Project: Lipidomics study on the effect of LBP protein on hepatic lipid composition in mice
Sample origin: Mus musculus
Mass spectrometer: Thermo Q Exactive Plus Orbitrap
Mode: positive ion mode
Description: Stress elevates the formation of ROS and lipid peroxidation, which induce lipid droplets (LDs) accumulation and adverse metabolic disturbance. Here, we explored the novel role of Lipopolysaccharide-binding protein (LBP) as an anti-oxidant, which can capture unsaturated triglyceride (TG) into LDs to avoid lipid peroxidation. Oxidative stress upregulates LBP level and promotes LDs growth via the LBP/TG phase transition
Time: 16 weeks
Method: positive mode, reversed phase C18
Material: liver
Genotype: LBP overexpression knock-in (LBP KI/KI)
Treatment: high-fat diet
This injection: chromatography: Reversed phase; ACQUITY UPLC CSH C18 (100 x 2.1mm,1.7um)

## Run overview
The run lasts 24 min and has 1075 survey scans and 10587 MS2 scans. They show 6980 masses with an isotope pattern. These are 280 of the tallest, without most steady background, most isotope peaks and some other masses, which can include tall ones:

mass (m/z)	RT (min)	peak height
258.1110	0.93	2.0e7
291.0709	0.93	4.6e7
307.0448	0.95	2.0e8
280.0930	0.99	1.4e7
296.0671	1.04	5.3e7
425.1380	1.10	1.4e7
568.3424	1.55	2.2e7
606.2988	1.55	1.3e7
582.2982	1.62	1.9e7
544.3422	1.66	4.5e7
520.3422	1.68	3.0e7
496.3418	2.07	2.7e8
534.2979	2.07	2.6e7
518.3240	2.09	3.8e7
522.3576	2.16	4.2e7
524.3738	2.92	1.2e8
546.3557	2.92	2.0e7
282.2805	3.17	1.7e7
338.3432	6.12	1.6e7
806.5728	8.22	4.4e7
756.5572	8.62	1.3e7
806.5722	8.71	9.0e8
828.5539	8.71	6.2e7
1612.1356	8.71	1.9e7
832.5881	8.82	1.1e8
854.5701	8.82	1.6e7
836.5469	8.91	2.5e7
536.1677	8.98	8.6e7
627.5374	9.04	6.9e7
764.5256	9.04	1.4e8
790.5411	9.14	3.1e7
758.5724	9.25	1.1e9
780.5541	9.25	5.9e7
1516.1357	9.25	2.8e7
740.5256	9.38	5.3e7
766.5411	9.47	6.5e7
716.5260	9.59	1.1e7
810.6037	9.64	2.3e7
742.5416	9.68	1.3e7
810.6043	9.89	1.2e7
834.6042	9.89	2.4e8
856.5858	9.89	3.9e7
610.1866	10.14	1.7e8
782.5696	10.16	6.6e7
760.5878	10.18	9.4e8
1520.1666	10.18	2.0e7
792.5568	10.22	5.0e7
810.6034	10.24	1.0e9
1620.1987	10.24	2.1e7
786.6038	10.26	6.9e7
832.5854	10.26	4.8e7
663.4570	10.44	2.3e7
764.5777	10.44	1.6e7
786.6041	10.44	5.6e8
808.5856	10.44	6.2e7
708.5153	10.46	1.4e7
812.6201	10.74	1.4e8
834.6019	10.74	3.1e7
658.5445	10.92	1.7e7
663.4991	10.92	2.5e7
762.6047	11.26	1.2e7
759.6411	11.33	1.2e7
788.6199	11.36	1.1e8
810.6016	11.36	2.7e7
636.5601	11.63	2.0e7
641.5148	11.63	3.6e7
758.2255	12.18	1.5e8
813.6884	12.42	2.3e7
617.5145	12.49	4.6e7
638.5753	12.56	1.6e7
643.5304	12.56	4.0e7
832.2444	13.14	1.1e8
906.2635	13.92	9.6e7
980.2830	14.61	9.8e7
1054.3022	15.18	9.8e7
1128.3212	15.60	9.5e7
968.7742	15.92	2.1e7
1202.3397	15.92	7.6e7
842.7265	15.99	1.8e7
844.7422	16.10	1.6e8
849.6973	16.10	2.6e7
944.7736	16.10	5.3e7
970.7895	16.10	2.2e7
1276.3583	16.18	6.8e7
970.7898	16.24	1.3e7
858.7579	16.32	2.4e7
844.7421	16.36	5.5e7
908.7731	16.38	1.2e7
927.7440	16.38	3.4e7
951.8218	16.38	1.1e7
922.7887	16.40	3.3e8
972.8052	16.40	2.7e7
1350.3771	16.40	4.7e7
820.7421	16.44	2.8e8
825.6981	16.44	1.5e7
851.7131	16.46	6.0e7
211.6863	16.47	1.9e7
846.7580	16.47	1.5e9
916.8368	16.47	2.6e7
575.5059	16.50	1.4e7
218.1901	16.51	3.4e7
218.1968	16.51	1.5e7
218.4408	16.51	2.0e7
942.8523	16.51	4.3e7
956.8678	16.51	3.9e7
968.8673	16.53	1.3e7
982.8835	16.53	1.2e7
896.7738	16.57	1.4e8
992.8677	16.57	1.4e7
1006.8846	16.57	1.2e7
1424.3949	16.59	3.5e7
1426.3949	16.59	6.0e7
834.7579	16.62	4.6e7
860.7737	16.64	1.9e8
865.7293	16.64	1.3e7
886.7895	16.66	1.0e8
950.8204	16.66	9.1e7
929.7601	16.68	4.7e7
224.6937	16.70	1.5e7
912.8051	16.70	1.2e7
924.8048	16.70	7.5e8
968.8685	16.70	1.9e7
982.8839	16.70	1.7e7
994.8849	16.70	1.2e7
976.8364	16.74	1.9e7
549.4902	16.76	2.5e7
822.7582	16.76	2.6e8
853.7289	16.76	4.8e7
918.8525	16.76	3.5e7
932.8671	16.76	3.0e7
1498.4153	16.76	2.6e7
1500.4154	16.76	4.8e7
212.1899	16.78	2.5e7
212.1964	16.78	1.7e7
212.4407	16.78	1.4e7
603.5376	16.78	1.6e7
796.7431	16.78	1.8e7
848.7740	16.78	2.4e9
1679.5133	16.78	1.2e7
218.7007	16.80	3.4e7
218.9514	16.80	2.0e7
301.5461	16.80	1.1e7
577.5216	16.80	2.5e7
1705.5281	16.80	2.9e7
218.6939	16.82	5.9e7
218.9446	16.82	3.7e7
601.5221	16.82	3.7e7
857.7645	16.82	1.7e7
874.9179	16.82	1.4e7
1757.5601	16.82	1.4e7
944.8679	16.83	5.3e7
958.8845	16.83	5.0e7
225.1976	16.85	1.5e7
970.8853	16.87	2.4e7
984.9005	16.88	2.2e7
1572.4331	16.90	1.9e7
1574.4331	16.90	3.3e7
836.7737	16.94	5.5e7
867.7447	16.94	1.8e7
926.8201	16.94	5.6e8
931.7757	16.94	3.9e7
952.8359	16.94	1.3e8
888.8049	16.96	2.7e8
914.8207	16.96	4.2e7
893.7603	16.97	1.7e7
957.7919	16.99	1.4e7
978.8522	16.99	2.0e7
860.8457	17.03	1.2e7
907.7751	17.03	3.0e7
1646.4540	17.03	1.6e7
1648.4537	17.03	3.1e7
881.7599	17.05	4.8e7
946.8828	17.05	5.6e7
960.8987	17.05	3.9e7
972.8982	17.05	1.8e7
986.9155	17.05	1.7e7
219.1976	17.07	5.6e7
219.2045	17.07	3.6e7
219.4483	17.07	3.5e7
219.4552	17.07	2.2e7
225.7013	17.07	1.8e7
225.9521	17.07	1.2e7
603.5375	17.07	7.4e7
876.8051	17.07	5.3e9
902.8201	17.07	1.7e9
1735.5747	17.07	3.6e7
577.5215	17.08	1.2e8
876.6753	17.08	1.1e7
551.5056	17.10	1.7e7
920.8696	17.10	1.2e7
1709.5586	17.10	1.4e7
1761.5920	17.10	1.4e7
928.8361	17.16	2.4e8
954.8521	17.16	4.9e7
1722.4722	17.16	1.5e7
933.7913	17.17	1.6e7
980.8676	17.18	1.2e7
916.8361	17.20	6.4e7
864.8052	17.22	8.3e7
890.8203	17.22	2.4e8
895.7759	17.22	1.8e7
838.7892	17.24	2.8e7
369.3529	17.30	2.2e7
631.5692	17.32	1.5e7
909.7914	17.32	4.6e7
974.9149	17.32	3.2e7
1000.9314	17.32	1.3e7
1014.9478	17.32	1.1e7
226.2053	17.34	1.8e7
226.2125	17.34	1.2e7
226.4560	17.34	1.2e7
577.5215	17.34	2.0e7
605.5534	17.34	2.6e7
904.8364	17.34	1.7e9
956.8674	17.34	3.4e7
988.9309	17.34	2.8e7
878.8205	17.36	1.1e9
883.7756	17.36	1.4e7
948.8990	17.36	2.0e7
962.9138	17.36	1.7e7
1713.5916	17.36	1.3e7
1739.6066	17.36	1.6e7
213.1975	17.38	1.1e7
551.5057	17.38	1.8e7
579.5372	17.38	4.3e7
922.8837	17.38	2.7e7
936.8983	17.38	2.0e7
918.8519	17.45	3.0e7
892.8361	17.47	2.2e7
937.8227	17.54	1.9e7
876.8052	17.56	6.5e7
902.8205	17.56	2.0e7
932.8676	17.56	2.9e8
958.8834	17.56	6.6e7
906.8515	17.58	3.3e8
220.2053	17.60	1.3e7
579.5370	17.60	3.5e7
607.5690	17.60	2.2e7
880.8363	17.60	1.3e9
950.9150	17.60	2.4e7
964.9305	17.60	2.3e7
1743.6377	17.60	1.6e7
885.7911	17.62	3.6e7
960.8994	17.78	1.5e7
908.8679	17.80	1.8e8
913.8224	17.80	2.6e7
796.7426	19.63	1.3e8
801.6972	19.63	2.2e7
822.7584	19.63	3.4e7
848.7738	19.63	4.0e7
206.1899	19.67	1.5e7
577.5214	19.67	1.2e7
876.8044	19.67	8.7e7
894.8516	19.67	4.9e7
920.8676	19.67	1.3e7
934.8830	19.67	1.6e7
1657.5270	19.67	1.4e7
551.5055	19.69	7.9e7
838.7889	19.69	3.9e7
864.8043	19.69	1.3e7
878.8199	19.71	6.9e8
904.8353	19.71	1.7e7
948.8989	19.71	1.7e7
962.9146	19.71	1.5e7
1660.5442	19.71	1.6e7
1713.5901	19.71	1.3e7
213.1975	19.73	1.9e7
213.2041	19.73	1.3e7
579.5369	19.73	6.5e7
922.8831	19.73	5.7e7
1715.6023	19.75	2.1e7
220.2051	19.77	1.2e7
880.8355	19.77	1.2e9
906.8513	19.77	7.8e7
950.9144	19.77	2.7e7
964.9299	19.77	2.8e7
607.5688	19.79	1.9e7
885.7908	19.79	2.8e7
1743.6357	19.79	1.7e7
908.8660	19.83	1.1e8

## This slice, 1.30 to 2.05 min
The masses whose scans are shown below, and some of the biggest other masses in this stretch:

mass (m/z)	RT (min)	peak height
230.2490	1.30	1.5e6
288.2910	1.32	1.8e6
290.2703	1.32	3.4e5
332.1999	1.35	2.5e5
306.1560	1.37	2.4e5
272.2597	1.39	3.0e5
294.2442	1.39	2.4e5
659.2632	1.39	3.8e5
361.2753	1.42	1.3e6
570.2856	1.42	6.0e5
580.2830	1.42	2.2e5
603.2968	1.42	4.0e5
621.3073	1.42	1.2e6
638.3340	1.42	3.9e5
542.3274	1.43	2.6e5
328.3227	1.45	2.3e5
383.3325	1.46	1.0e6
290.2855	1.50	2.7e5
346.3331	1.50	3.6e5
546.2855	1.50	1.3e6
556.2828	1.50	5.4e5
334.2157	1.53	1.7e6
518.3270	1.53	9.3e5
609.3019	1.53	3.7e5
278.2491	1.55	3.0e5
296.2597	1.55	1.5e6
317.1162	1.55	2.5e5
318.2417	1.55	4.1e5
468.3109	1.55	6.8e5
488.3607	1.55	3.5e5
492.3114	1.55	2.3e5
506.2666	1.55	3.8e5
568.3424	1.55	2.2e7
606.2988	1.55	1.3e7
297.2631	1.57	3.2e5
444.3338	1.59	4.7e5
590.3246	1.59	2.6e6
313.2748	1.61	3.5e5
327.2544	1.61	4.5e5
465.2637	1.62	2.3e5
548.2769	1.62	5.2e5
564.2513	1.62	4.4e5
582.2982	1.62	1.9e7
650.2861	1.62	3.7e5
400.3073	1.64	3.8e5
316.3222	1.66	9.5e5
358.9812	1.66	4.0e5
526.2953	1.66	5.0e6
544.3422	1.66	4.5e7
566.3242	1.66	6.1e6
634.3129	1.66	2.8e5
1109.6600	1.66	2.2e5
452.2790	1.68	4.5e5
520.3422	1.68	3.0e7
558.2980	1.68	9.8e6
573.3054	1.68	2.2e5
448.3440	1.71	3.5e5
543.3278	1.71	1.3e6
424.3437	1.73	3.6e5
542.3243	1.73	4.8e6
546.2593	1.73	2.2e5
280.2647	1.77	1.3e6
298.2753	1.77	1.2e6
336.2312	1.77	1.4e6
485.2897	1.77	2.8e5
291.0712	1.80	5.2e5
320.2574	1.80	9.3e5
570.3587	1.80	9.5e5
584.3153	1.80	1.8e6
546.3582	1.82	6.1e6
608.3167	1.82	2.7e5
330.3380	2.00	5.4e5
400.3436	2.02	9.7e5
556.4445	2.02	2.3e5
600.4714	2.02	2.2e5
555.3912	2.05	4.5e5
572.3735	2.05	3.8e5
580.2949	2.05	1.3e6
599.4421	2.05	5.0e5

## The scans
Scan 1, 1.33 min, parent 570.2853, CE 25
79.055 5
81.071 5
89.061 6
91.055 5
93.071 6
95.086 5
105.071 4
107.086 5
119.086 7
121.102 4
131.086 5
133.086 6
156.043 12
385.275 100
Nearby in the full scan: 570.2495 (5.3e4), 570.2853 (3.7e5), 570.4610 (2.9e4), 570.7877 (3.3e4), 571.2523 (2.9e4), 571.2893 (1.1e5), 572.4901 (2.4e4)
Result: C28H44NO9P, [M+H]+: LPS 22:6 or an isomer (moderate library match). (lysophosphatidylserine).
Annotated peaks: 91.055: C7H7+ | 93.071: C7H9+ | 95.086: C7H11+ | 105.071: C8H9+ | 107.086: C8H11+ | 119.086: C9H11+ | 121.102: C9H13+ | 131.086: C10H11+

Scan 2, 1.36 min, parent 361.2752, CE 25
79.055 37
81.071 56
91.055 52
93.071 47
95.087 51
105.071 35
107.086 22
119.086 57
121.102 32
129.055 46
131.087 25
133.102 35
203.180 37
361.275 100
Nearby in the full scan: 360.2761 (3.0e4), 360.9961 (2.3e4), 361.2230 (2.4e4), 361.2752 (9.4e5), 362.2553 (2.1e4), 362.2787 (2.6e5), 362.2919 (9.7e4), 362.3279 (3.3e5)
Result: Composition C23H37O3+; not identified further.
Annotated peaks: 79.055: C6H7+ | 81.071: C6H9+ | 91.055: C7H7+ | 93.071: C7H9+ | 95.087: C7H11+ | 105.071: C8H9+ | 107.086: C8H11+ | 119.086: C9H11+ | 121.102: C9H13+ | 129.055: C6H9O3+ | 131.087: C10H11+ | 133.102: C10H13+ | 361.275: C23H37O3+ (precursor)

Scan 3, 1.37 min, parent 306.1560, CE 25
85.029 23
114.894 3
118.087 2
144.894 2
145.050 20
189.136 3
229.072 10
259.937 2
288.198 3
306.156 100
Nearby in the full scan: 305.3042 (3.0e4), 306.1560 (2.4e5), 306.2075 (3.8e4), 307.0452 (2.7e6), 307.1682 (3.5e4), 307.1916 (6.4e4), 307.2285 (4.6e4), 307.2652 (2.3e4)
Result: Composition C13H24NO7+; not identified further. Class: Fatty Acyls.
Annotated peaks: 85.029: C4H5O2+ | 118.087: C5H12NO2+ loss of C8H12O5 | 145.050: C6H9O4+ loss of C7H15NO3 | 229.072: C10H13O6+ | 306.156: C13H24NO7+ (precursor)

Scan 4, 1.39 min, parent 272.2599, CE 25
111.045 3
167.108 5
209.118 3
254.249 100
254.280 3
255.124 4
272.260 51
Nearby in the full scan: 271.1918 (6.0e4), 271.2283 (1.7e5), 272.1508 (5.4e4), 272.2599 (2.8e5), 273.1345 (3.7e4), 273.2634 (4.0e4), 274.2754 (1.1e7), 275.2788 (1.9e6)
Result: Composition C16H34NO2+; not identified further.
Annotated peaks: 254.249: C16H32NO+ loss of H2O | 272.260: C16H34NO2+ (precursor)
Chance of each structure for C16H33NO2 [M+H]+: 3-dehydrohexadecasphinganine, CCCCCCCCCCCCCC(=O)C(N)CO: 0.11 | other: 0.89

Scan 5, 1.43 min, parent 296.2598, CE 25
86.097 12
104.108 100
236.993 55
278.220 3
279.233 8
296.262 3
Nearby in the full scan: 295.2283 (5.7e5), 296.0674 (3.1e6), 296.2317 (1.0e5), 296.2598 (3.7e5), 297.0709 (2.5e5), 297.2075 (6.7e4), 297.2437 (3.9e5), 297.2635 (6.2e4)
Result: Composition C18H34NO2+; not identified further.

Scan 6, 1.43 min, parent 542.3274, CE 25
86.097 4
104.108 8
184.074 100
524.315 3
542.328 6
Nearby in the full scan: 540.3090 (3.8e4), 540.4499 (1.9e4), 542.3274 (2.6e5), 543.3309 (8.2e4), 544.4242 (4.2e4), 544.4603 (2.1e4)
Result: Lipid: LPC 20:5 (C28H48NO7P, [M+H]+).
Annotated peaks: 104.108: C5H14NO+ | 184.074: C5H15NO4P+ | 542.328: C28H49NO7P+ (precursor)

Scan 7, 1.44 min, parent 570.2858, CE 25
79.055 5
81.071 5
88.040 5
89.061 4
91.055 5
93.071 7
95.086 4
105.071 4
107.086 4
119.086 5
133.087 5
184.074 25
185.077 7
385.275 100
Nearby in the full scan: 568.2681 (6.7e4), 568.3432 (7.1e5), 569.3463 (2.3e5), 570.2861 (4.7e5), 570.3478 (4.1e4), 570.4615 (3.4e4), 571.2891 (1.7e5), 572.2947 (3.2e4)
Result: Level 3: C28H44NO9P | [M+H]+ | LPS 22:6 or isomer. (lysophosphatidylserine).
Annotated peaks: 91.055: C7H7+ | 93.071: C7H9+ | 95.086: C7H11+ | 105.071: C8H9+ | 107.086: C8H11+ | 119.086: C9H11+

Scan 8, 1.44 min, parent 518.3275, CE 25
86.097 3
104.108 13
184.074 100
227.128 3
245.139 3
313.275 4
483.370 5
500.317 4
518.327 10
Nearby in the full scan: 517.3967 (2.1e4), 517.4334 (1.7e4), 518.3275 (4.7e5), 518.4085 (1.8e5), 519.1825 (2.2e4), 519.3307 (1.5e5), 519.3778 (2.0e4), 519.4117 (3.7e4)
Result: Lipid: LPC 18:3 (C26H48NO7P, [M+H]+).
Annotated peaks: 104.108: C5H14NO+ | 184.074: C5H15NO4P+ | 518.327: C26H49NO7P+ (precursor)

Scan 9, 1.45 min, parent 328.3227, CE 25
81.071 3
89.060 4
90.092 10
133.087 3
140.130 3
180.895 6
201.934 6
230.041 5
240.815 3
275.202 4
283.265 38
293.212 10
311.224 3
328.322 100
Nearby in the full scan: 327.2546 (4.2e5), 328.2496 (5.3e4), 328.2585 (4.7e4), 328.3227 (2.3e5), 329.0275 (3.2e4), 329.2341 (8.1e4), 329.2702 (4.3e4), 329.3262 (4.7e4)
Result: Composition C20H42NO2+; not identified further. This ion alone may not settle the call.
Annotated peaks: 81.071: C6H9+ | 90.092: C4H12NO+ | 283.265: C18H35O2+ loss of C2H7N | 328.322: C20H42NO2+ (precursor)

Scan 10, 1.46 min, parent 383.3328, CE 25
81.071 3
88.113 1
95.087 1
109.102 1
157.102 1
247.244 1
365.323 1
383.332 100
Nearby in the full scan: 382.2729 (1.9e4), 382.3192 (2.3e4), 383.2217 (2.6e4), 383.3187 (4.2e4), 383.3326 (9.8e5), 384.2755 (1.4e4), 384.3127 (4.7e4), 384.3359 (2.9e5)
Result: Composition C27H43O+; not identified further.
Annotated peaks: 81.071: C6H9+ | 95.087: C7H11+ | 109.102: C8H13+ | 157.102: C12H13+ | 247.244: C18H31+ loss of C9H12O | 365.323: C27H41+ loss of H2O | 383.332: C27H43O+ (precursor)
Chance of each structure: 3,5-cholestadien-7-one, CC(C)CCCC(C)C1CCC2C3C(=O)C=C4C=CCCC4(C)C3CCC12C as [M+H]+: 0.33 | CC(C)CCCC(C)C1CCC2C3C(C=O)=C4C=CCCC4(C)C3CCC12C as [M+H]+: 0.07 | CC(C)CCCC(C)C1CCC2C3C=CC4=CC(O)C=CC4(C)C3CCC12C as [M+H]+: 0.05 | 7-Oxocholesterol, CC(C)CCCC(C)C1CCC2C3C(=O)C=C4CC(O)CCC4(C)C3CCC12C as [M+H-H2O]+: 0.04 | other: 0.51

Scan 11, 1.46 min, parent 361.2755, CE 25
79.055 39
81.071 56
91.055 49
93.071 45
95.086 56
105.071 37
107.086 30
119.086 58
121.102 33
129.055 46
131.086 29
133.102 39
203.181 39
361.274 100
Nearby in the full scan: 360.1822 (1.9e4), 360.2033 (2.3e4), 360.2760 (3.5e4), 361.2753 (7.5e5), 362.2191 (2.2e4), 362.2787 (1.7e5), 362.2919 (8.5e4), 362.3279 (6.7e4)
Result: *OCC1CO1 with * = one 20:4 acyl chain, C23H36O3, [M+H]+ (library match).
Annotated peaks: 79.055: C6H7+ | 81.071: C6H9+ | 91.055: C7H7+ | 93.071: C7H9+ | 95.086: C7H11+ | 105.071: C8H9+ | 107.086: C8H11+ | 119.086: C9H11+ | 121.102: C9H13+ | 129.055: C6H9O3+ | 131.086: C10H11+ | 133.102: C10H13+ | 203.181: C15H23+ loss of C8H14O3 | 361.274: C23H37O3+ (precursor)

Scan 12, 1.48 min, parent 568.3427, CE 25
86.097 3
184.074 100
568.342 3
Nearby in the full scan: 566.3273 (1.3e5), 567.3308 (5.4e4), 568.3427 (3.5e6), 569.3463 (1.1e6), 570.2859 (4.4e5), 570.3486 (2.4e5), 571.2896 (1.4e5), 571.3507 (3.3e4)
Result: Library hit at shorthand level: LPC 22:6 | C30H50NO7P | [M+H]+. (lysophosphatidylcholine).
Annotated peaks: 86.097: C5H12N+ | 184.074: C5H15NO4P+ | 568.342: C30H51NO7P+ (precursor)

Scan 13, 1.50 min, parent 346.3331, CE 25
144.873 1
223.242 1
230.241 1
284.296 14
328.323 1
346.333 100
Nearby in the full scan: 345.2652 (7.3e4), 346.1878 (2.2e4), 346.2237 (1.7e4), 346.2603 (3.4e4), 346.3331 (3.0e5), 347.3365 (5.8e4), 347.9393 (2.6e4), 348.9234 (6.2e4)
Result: Composition C20H44NO3+; not identified further.
Annotated peaks: 284.296: C18H38NO+ loss of C2H6O2 | 328.323: C20H42NO2+ loss of H2O | 346.333: C20H44NO3+ (precursor)

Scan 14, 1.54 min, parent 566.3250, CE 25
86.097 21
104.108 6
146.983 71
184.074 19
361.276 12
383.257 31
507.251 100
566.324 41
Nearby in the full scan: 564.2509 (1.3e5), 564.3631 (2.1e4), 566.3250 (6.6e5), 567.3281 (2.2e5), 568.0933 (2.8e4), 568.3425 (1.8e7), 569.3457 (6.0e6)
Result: Likely formula C28H50NO7P ([M+Na]+, ion C28H50NNaO7P+). Class: Glycerophospholipids.
Annotated peaks: 86.097: C5H12N+ | 104.108: C5H14NO+ | 146.983: C2H5NaO4P+ | 507.251: C25H41NaO7P+ loss of C3H9N | 566.324: C28H50NNaO7P+ (precursor)

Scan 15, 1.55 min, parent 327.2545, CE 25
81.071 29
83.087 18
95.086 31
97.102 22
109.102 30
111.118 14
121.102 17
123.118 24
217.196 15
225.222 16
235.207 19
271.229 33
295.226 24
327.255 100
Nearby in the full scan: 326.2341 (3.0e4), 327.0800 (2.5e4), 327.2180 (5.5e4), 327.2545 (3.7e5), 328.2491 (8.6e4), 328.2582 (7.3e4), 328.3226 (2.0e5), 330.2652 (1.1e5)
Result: Composition C19H35O4+; not identified further.
Annotated peaks: 81.071: C6H9+ | 83.087: C6H11+ | 95.086: C7H11+ | 97.102: C7H13+ | 109.102: C8H13+ | 111.118: C8H15+ | 121.102: C9H13+ | 123.118: C9H15+ | 217.196: C16H25+ | 235.207: C16H27O+ loss of C3H8O3 | 271.229: C16H31O3+ loss of C3H4O | 327.255: C19H35O4+ (precursor)

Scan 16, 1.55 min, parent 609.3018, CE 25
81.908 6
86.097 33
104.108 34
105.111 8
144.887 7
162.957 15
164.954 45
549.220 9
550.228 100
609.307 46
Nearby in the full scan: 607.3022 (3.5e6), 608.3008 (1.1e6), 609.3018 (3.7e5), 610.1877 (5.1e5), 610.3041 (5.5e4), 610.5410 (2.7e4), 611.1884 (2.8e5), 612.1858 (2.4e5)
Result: By mass alone: 104.108 C5H14NO+, 86.097 C5H12N+. Commonly read as 104.108 (choline), 86.097 (leucine or isoleucine immonium), though other structures fit. No confident formula. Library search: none.

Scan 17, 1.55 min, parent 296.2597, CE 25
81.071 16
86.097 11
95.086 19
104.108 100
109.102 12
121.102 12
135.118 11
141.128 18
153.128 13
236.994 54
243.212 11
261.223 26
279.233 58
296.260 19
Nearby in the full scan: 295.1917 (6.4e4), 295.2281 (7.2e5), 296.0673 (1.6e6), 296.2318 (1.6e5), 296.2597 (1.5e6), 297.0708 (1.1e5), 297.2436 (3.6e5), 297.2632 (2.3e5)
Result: Composition C18H34NO2+; not identified further.
Annotated peaks: 81.071: C6H9+ | 86.097: C5H12N+ | 95.086: C7H11+ | 104.108: C5H14NO+ loss of C13H20O | 109.102: C8H13+ loss of C10H21NO2 | 121.102: C9H13+ loss of C9H21NO2 | 135.118: C10H15+ loss of C8H19NO2 | 141.128: C9H17O+ loss of C9H17NO | 153.128: C10H17O+ loss of C8H17NO | 261.223: C18H29O+ loss of H2O + NH3 | 279.233: C18H31O2+ loss of NH3 | 296.260: C18H34NO2+ (precursor)

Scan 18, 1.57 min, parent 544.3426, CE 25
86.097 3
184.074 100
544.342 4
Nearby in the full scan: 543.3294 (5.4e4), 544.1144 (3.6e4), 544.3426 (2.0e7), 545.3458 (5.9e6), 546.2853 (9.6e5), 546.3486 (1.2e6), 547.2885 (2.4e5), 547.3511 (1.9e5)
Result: Elutes with scan 14, and together they fit one molecule, C28H50NO7P, as [M+Na]+ there and [M+H]+ here. That would make the ion C28H51NO7P+.
Annotated peaks: 184.074: C5H15NO4P+ | 544.342: C28H51NO7P+ (precursor)

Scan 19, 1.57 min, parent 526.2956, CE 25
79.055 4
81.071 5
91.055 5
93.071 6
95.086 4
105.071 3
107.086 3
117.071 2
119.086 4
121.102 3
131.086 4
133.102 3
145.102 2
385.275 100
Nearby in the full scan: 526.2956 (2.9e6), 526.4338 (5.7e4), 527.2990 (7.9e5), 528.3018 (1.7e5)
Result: Fragments are those of a lysophosphatidylethanolamine. Mass fits LPE 22:6, C27H44NO7P, as [M+H]+. Double-bond position and branching are not determined.
Annotated peaks: 79.055: C6H7+ | 81.071: C6H9+ | 91.055: C7H7+ | 93.071: C7H9+ | 119.086: C9H11+ | 131.086: C10H11+

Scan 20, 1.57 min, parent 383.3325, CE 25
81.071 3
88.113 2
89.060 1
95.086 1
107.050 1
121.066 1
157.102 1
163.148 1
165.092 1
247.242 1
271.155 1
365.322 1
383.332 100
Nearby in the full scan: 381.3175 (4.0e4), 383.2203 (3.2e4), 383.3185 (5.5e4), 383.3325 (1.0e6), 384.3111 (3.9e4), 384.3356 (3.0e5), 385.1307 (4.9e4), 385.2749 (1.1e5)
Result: Composition C27H43O+; not identified further.
Annotated peaks: 81.071: C6H9+ | 95.086: C7H11+ | 107.050: C7H7O+ | 121.066: C8H9O+ | 157.102: C12H13+ | 365.322: C27H41+ loss of H2O | 383.332: C27H43O+ (precursor)
Chance of each structure: 3,5-cholestadien-7-one, CC(C)CCCC(C)C1CCC2C3C(=O)C=C4C=CCCC4(C)C3CCC12C as [M+H]+: 0.33 | CC(C)CCCC(C)C1CCC2C3C(C=O)=C4C=CCCC4(C)C3CCC12C as [M+H]+: 0.07 | CC(C)CCCC(C)C1CCC2C3C=CC4=CC(O)C=CC4(C)C3CCC12C as [M+H]+: 0.05 | 7-Oxocholesterol, CC(C)CCCC(C)C1CCC2C3C(=O)C=C4CC(O)CCC4(C)C3CCC12C as [M+H-H2O]+: 0.04 | other: 0.51

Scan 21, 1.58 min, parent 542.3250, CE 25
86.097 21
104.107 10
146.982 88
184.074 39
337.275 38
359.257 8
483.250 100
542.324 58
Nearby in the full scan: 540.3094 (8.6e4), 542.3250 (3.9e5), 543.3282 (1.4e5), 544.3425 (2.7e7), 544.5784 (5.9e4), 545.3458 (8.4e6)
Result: Likely formula C26H50NO7P ([M+Na]+, ion C26H50NNaO7P+). Class: Glycerophospholipids.
Annotated peaks: 86.097: C5H12N+ | 104.107: C5H14NO+ | 146.982: C2H5NaO4P+ | 337.275: C19H38NaO3+ | 359.257: C21H36NaO3+ loss of C5H14NO4P | 483.250: C23H41NaO7P+ loss of C3H9N | 542.324: C26H50NNaO7P+ (precursor)

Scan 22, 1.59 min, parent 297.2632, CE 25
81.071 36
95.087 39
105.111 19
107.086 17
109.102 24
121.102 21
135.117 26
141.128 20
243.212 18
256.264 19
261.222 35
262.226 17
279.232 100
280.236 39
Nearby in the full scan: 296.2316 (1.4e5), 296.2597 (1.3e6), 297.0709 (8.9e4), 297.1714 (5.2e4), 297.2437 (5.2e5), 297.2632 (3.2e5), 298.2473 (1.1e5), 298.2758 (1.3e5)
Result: Composition C18H34NO2+; not identified further. The selected precursor is its M+1 isotope peak. The spectrum may be mixed.

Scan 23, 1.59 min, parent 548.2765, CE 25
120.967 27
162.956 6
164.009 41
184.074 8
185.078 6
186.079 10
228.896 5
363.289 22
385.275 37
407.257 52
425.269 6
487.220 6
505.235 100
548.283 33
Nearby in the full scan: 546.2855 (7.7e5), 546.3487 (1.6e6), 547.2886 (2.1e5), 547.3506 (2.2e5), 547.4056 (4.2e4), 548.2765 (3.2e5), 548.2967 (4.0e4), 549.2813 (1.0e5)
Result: Comes out with scan 19, and together they fit one molecule, C27H44NO7P, as [M+H]+ there and [M+Na]+ here. So this ion is probably C27H44NNaO7P+.
Annotated peaks: 164.009: C2H8NNaO4P+ | 363.289: C21H40NaO3+ loss of C6H4NO4P | 505.235: C25H39NaO7P+ loss of C2H5N | 548.283: C27H44NNaO7P+ (precursor)

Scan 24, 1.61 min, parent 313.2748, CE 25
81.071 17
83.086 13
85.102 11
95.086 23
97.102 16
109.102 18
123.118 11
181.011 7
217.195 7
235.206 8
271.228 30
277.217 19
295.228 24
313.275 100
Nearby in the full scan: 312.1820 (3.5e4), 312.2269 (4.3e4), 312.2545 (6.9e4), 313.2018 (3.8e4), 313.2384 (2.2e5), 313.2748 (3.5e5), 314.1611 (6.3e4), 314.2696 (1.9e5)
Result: Composition C19H37O3+; not identified further.
Annotated peaks: 81.071: C6H9+ | 83.086: C6H11+ | 85.102: C6H13+ | 95.086: C7H11+ | 97.102: C7H13+ | 109.102: C8H13+ | 123.118: C9H15+ loss of C10H22O3 | 271.228: C16H31O3+ loss of C3H6 | 313.275: C19H37O3+ (precursor)

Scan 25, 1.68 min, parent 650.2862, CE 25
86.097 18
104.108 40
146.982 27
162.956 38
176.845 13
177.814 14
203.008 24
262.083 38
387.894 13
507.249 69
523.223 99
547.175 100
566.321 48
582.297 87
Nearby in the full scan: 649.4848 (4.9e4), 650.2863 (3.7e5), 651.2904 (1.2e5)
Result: Ion formula probably C29H51KNNaO9P+. This ion alone may not settle the call.
Annotated peaks: 86.097: C5H12N+ | 104.108: C5H14NO+ | 146.982: C2H5NaO4P+ | 262.083: C8H18NNaO5P+ | 523.223: C23H42KNaO7P+ loss of C6H9NO2

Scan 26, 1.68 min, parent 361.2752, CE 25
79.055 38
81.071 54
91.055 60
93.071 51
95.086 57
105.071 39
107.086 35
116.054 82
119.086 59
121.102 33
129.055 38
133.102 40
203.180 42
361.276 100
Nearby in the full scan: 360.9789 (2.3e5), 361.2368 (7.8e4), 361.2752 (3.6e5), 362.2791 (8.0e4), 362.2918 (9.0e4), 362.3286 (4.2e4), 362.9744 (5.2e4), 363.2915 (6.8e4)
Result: Composition C23H37O3+; not identified further. Class: Fatty Acyls.
Annotated peaks: 79.055: C6H7+ | 81.071: C6H9+ | 91.055: C7H7+ | 93.071: C7H9+ | 95.086: C7H11+ | 105.071: C8H9+ | 107.086: C8H11+ | 119.086: C9H11+ | 121.102: C9H13+ | 129.055: C6H9O3+ | 133.102: C10H13+ | 203.180: C15H23+ loss of C8H14O3 | 361.276: C23H37O3+ (precursor)

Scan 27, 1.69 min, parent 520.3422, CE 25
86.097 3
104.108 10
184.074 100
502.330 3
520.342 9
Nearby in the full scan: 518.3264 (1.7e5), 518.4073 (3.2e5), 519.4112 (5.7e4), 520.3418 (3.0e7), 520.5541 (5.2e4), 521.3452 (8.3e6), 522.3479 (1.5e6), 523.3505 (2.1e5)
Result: Comes out with scan 21, and the two masses fit one molecule, C26H50NO7P, as [M+Na]+ there and [M+H]+ here. So this ion is probably C26H51NO7P+.
Annotated peaks: 104.108: C5H14NO+ | 184.074: C5H15NO4P+ | 520.342: C26H51NO7P+ (precursor)

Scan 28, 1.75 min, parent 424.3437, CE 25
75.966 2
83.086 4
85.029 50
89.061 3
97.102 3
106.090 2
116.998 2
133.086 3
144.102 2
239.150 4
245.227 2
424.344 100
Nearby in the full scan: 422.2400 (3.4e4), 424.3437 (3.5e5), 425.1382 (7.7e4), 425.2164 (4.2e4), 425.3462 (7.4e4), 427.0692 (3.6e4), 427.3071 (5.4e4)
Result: Composition C25H46NO4+; not identified further. Class: Fatty Acyls.
Annotated peaks: 83.086: C6H11+ | 85.029: C4H5O2+ | 97.102: C7H13+ | 424.344: C25H46NO4+ (precursor)

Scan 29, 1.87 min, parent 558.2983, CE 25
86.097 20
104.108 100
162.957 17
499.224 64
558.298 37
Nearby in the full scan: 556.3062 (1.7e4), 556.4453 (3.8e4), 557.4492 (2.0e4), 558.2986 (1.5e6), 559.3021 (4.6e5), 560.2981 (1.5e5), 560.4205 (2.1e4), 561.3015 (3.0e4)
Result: This mass peaks at the same time as that of scan 21, and together they fit one molecule, C26H50NO7P, as [M+Na]+ there and [M+K]+ here. Likely the lipid LPC 18:2 (C26H50NO7P, [M+K]+).
Annotated peaks: 86.097: C5H12N+ | 104.108: C5H14NO+ | 162.957: C2H5KO4P+ | 499.224: C23H41KO7P+ loss of C3H9N | 558.298: C26H50KNO7P+ (precursor)

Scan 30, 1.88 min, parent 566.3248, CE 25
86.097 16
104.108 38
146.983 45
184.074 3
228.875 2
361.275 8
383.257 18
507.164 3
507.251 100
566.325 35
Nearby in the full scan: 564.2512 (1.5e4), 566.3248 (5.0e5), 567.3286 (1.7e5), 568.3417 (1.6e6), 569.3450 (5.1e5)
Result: Likely the lipid LPC 20:4 (C28H50NO7P, [M+Na]+).
Annotated peaks: 86.097: C5H12N+ | 104.108: C5H14NO+ | 146.983: C2H5NaO4P+ | 361.275: C21H38NaO3+ | 507.251: C25H41NaO7P+ loss of C3H9N | 566.325: C28H50NNaO7P+ (precursor)

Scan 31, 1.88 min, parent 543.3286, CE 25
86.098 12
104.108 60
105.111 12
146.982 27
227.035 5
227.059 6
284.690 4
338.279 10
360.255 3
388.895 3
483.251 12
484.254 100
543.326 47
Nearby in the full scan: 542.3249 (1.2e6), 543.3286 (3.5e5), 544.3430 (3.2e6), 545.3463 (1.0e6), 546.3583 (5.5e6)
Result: Composition C26H50NNaO7P+; not identified further. The selected precursor is its M+1 isotope peak.

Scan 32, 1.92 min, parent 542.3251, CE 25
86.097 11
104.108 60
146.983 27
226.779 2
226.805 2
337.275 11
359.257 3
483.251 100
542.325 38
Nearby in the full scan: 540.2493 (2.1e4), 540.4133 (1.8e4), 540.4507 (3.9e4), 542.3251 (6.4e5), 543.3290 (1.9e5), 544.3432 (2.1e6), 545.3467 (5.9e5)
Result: Comes out with scan 29, and the two masses fit one molecule, C26H50NO7P, as [M+K]+ there and [M+Na]+ here. That would make the ion C26H50NNaO7P+.
Annotated peaks: 86.097: C5H12N+ | 104.108: C5H14NO+ | 146.983: C2H5NaO4P+ | 337.275: C19H38NaO3+ | 483.251: C23H41NaO7P+ loss of C3H9N | 542.325: C26H50NNaO7P+ (precursor)

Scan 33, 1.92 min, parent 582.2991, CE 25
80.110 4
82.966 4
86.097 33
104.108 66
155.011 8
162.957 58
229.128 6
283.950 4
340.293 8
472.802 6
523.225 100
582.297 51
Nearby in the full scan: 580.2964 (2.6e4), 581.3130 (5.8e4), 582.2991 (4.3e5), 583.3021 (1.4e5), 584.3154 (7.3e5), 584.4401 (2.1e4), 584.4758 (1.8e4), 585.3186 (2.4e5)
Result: Elutes with scan 30, and together they fit one molecule, C28H50NO7P, as [M+Na]+ there and [M+K]+ here. Going by this scan only: By mass alone: 104.108 C5H14NO+, 86.097 C5H12N+. Commonly read as 104.108 (choline), 86.097 (leucine or isoleucine immonium), though other structures fit. No confident formula. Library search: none.

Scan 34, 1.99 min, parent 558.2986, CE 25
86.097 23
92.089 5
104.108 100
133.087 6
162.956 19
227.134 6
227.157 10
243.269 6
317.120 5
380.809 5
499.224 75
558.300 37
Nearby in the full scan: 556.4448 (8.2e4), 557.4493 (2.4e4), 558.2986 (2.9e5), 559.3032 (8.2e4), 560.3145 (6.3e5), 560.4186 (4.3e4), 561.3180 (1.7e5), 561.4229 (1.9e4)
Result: This mass peaks at the same time as that of scan 21, and the two masses fit one molecule, C26H50NO7P, as [M+Na]+ there and [M+K]+ here. Likely the lipid LPC 18:2 (C26H50NO7P, [M+K]+).
Annotated peaks: 86.097: C5H12N+ | 104.108: C5H14NO+ | 162.956: C2H5KO4P+ | 243.269: C16H35O+ | 499.224: C23H41KO7P+ loss of C3H9N | 558.300: C26H50KNO7P+ (precursor)

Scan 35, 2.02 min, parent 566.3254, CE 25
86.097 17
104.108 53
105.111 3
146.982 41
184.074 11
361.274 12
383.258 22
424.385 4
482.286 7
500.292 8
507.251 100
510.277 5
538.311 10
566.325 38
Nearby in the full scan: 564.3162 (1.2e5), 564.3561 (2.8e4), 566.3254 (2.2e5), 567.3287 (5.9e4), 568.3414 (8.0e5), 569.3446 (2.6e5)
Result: Likely the lipid LPC 20:4 (C28H50NO7P, [M+Na]+).
Annotated peaks: 86.097: C5H12N+ | 104.108: C5H14NO+ | 146.982: C2H5NaO4P+ | 361.274: C21H38NaO3+ | 507.251: C25H41NaO7P+ loss of C3H9N | 566.325: C28H50NNaO7P+ (precursor)

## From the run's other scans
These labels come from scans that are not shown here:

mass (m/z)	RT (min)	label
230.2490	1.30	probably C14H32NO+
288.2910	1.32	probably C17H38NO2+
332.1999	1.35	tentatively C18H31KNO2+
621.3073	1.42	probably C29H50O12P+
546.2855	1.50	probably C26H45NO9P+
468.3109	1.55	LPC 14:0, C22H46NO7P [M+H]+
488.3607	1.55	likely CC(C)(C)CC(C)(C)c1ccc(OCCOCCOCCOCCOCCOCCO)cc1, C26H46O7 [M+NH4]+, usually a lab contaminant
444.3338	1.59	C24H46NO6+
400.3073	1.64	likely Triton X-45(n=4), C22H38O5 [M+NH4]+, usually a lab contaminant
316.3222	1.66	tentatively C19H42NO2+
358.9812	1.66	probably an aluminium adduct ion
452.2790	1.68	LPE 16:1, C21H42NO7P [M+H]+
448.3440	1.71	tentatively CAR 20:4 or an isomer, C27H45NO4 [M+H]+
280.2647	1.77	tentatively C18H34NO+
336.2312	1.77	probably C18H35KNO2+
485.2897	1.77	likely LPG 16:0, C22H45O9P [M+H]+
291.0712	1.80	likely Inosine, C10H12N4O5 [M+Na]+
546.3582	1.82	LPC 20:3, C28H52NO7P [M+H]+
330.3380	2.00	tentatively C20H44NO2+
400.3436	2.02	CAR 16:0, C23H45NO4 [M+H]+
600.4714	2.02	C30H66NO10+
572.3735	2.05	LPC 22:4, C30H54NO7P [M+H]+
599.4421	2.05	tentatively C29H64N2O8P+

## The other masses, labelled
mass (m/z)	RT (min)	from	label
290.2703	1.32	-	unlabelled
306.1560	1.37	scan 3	C13H24NO7+
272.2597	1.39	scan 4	C16H34NO2+
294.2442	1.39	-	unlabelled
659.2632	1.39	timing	probably [M+K]+ of the molecule that gives 621.3073 (C29H49O12P)
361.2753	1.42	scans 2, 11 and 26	probably C23H36O3 [M+H]+, usually a lab contaminant
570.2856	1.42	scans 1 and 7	tentatively LPS 22:6 or an isomer, C28H44NO9P [M+H]+
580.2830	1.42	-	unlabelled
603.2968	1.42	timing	probably [M+H-H2O]+ of the molecule that gives 621.3073 (C29H49O12P)
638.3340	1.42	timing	probably [M+NH4]+ of the molecule that gives 621.3073 (C29H49O12P)
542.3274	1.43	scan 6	LPC 20:5, C28H48NO7P [M+H]+
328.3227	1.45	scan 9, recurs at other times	probably C20H42NO2+ (perhaps background, or a peak's tail)
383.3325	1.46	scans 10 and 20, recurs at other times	C27H43O+ (perhaps background, or a peak's tail)
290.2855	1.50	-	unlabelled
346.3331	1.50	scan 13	C20H44NO3+
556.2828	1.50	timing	probably [M+K]+ of the molecule that gives 518.3270 (LPC 18:3)
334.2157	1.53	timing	probably [M+K]+ of the molecule that gives 296.2597 (C18H33NO2)
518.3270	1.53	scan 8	LPC 18:3, C26H48NO7P [M+H]+
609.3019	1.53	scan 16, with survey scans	probably an isotope peak of 606.2988
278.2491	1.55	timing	probably [M+H-H2O]+ of the molecule that gives 296.2597 (C18H33NO2)
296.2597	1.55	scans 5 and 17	C18H34NO2+, which with 318.2417, 334.2157 and 278.2491 fits [M+H]+ of C18H33NO2
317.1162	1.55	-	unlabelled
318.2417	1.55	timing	probably [M+Na]+ of the molecule that gives 296.2597 (C18H33NO2)
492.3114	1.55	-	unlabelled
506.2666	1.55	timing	probably [M+K]+ of the molecule that gives 468.3109 (LPC 14:0)
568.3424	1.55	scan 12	putatively LPC 22:6, C30H50NO7P [M+H]+
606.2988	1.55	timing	probably [M+K]+ of the molecule that gives 568.3424 (putatively LPC 22:6)
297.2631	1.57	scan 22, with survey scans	probably an isotope peak of 296.2597
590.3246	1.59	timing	probably [M+Na]+ of the molecule that gives 568.3424 (putatively LPC 22:6)
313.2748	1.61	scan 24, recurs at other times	C19H37O3+ (perhaps background, or a peak's tail)
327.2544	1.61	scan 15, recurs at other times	C19H35O4+ (perhaps background, or a peak's tail)
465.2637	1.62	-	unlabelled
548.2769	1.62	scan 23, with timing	probably [M+Na]+ of the molecule that gives 526.2953 (LPE 22:6)
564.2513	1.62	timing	probably [M+K]+ of the molecule that gives 526.2953 (LPE 22:6)
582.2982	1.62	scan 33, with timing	probably [M+K]+ of the molecule that gives 566.3242 (likely LPC 20:4)
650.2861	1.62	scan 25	tentatively C29H51KNNaO9P+
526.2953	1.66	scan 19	LPE 22:6, C27H44NO7P [M+H]+
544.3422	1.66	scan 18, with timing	probably [M+H]+ of the molecule that gives 566.3242 (likely LPC 20:4)
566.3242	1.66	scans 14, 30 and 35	likely LPC 20:4, C28H50NO7P [M+Na]+
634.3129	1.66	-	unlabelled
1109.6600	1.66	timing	probably [2M+Na]+ of the molecule that gives 566.3242 (likely LPC 20:4)
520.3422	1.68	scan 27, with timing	probably [M+H]+ of the molecule that gives 558.2980 (likely LPC 18:2)
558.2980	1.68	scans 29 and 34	likely LPC 18:2, C26H50NO7P [M+K]+
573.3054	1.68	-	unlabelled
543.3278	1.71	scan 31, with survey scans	probably an isotope peak of 542.3243
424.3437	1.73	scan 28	C25H46NO4+
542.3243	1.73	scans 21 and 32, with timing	probably [M+Na]+ of the molecule that gives 558.2980 (likely LPC 18:2)
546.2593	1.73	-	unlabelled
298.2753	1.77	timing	probably [M+H]+ of the molecule that gives 336.2312 (C18H35NO2)
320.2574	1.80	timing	probably [M+Na]+ of the molecule that gives 336.2312 (C18H35NO2)
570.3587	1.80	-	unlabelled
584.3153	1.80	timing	probably [M+K]+ of the molecule that gives 546.3582 (LPC 20:3)
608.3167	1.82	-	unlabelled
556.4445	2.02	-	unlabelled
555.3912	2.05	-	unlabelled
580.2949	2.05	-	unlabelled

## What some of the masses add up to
- At 1.42 min, 4 masses probably come from one molecule, C29H49O12P: 621.3073 [M+H]+, 638.3340 [M+NH4]+, 659.2632 [M+K]+ and 603.2968 [M+H-H2O]+.
- At 1.53 min, 2 masses probably come from one molecule, LPC 18:3 (C26H48NO7P): 518.3270 [M+H]+ and 556.2828 [M+K]+.
- At 1.55 min, 3 masses probably come from one molecule, putatively LPC 22:6 (C30H50NO7P): 568.3424 [M+H]+, 590.3246 [M+Na]+ and 606.2988 [M+K]+.
- At 1.55 min, 2 masses probably come from one molecule, LPC 14:0 (C22H46NO7P): 468.3109 [M+H]+ and 506.2666 [M+K]+.
- At 1.55 min, 4 masses probably come from one molecule, C18H33NO2: 296.2597 [M+H]+, 318.2417 [M+Na]+, 334.2157 [M+K]+ and 278.2491 [M+H-H2O]+.
- At 1.66 min, 4 masses probably come from one molecule, likely LPC 20:4 (C28H50NO7P): 566.3242 [M+Na]+, 544.3422 [M+H]+, 582.2982 [M+K]+ and 1109.6600 [2M+Na]+.
- At 1.66 min, 3 masses probably come from one molecule, LPE 22:6 (C27H44NO7P): 526.2953 [M+H]+, 548.2769 [M+Na]+ and 564.2513 [M+K]+.
- At 1.68 min, 3 masses probably come from one molecule, likely LPC 18:2 (C26H50NO7P): 558.2980 [M+K]+, 520.3422 [M+H]+ and 542.3243 [M+Na]+.
- At 1.77 min, 3 masses probably come from one molecule, C18H35NO2: 336.2312 [M+K]+, 298.2753 [M+H]+ and 320.2574 [M+Na]+.
- At 1.82 min, 2 masses probably come from one molecule, LPC 20:3 (C28H52NO7P): 546.3582 [M+H]+ and 584.3153 [M+K]+.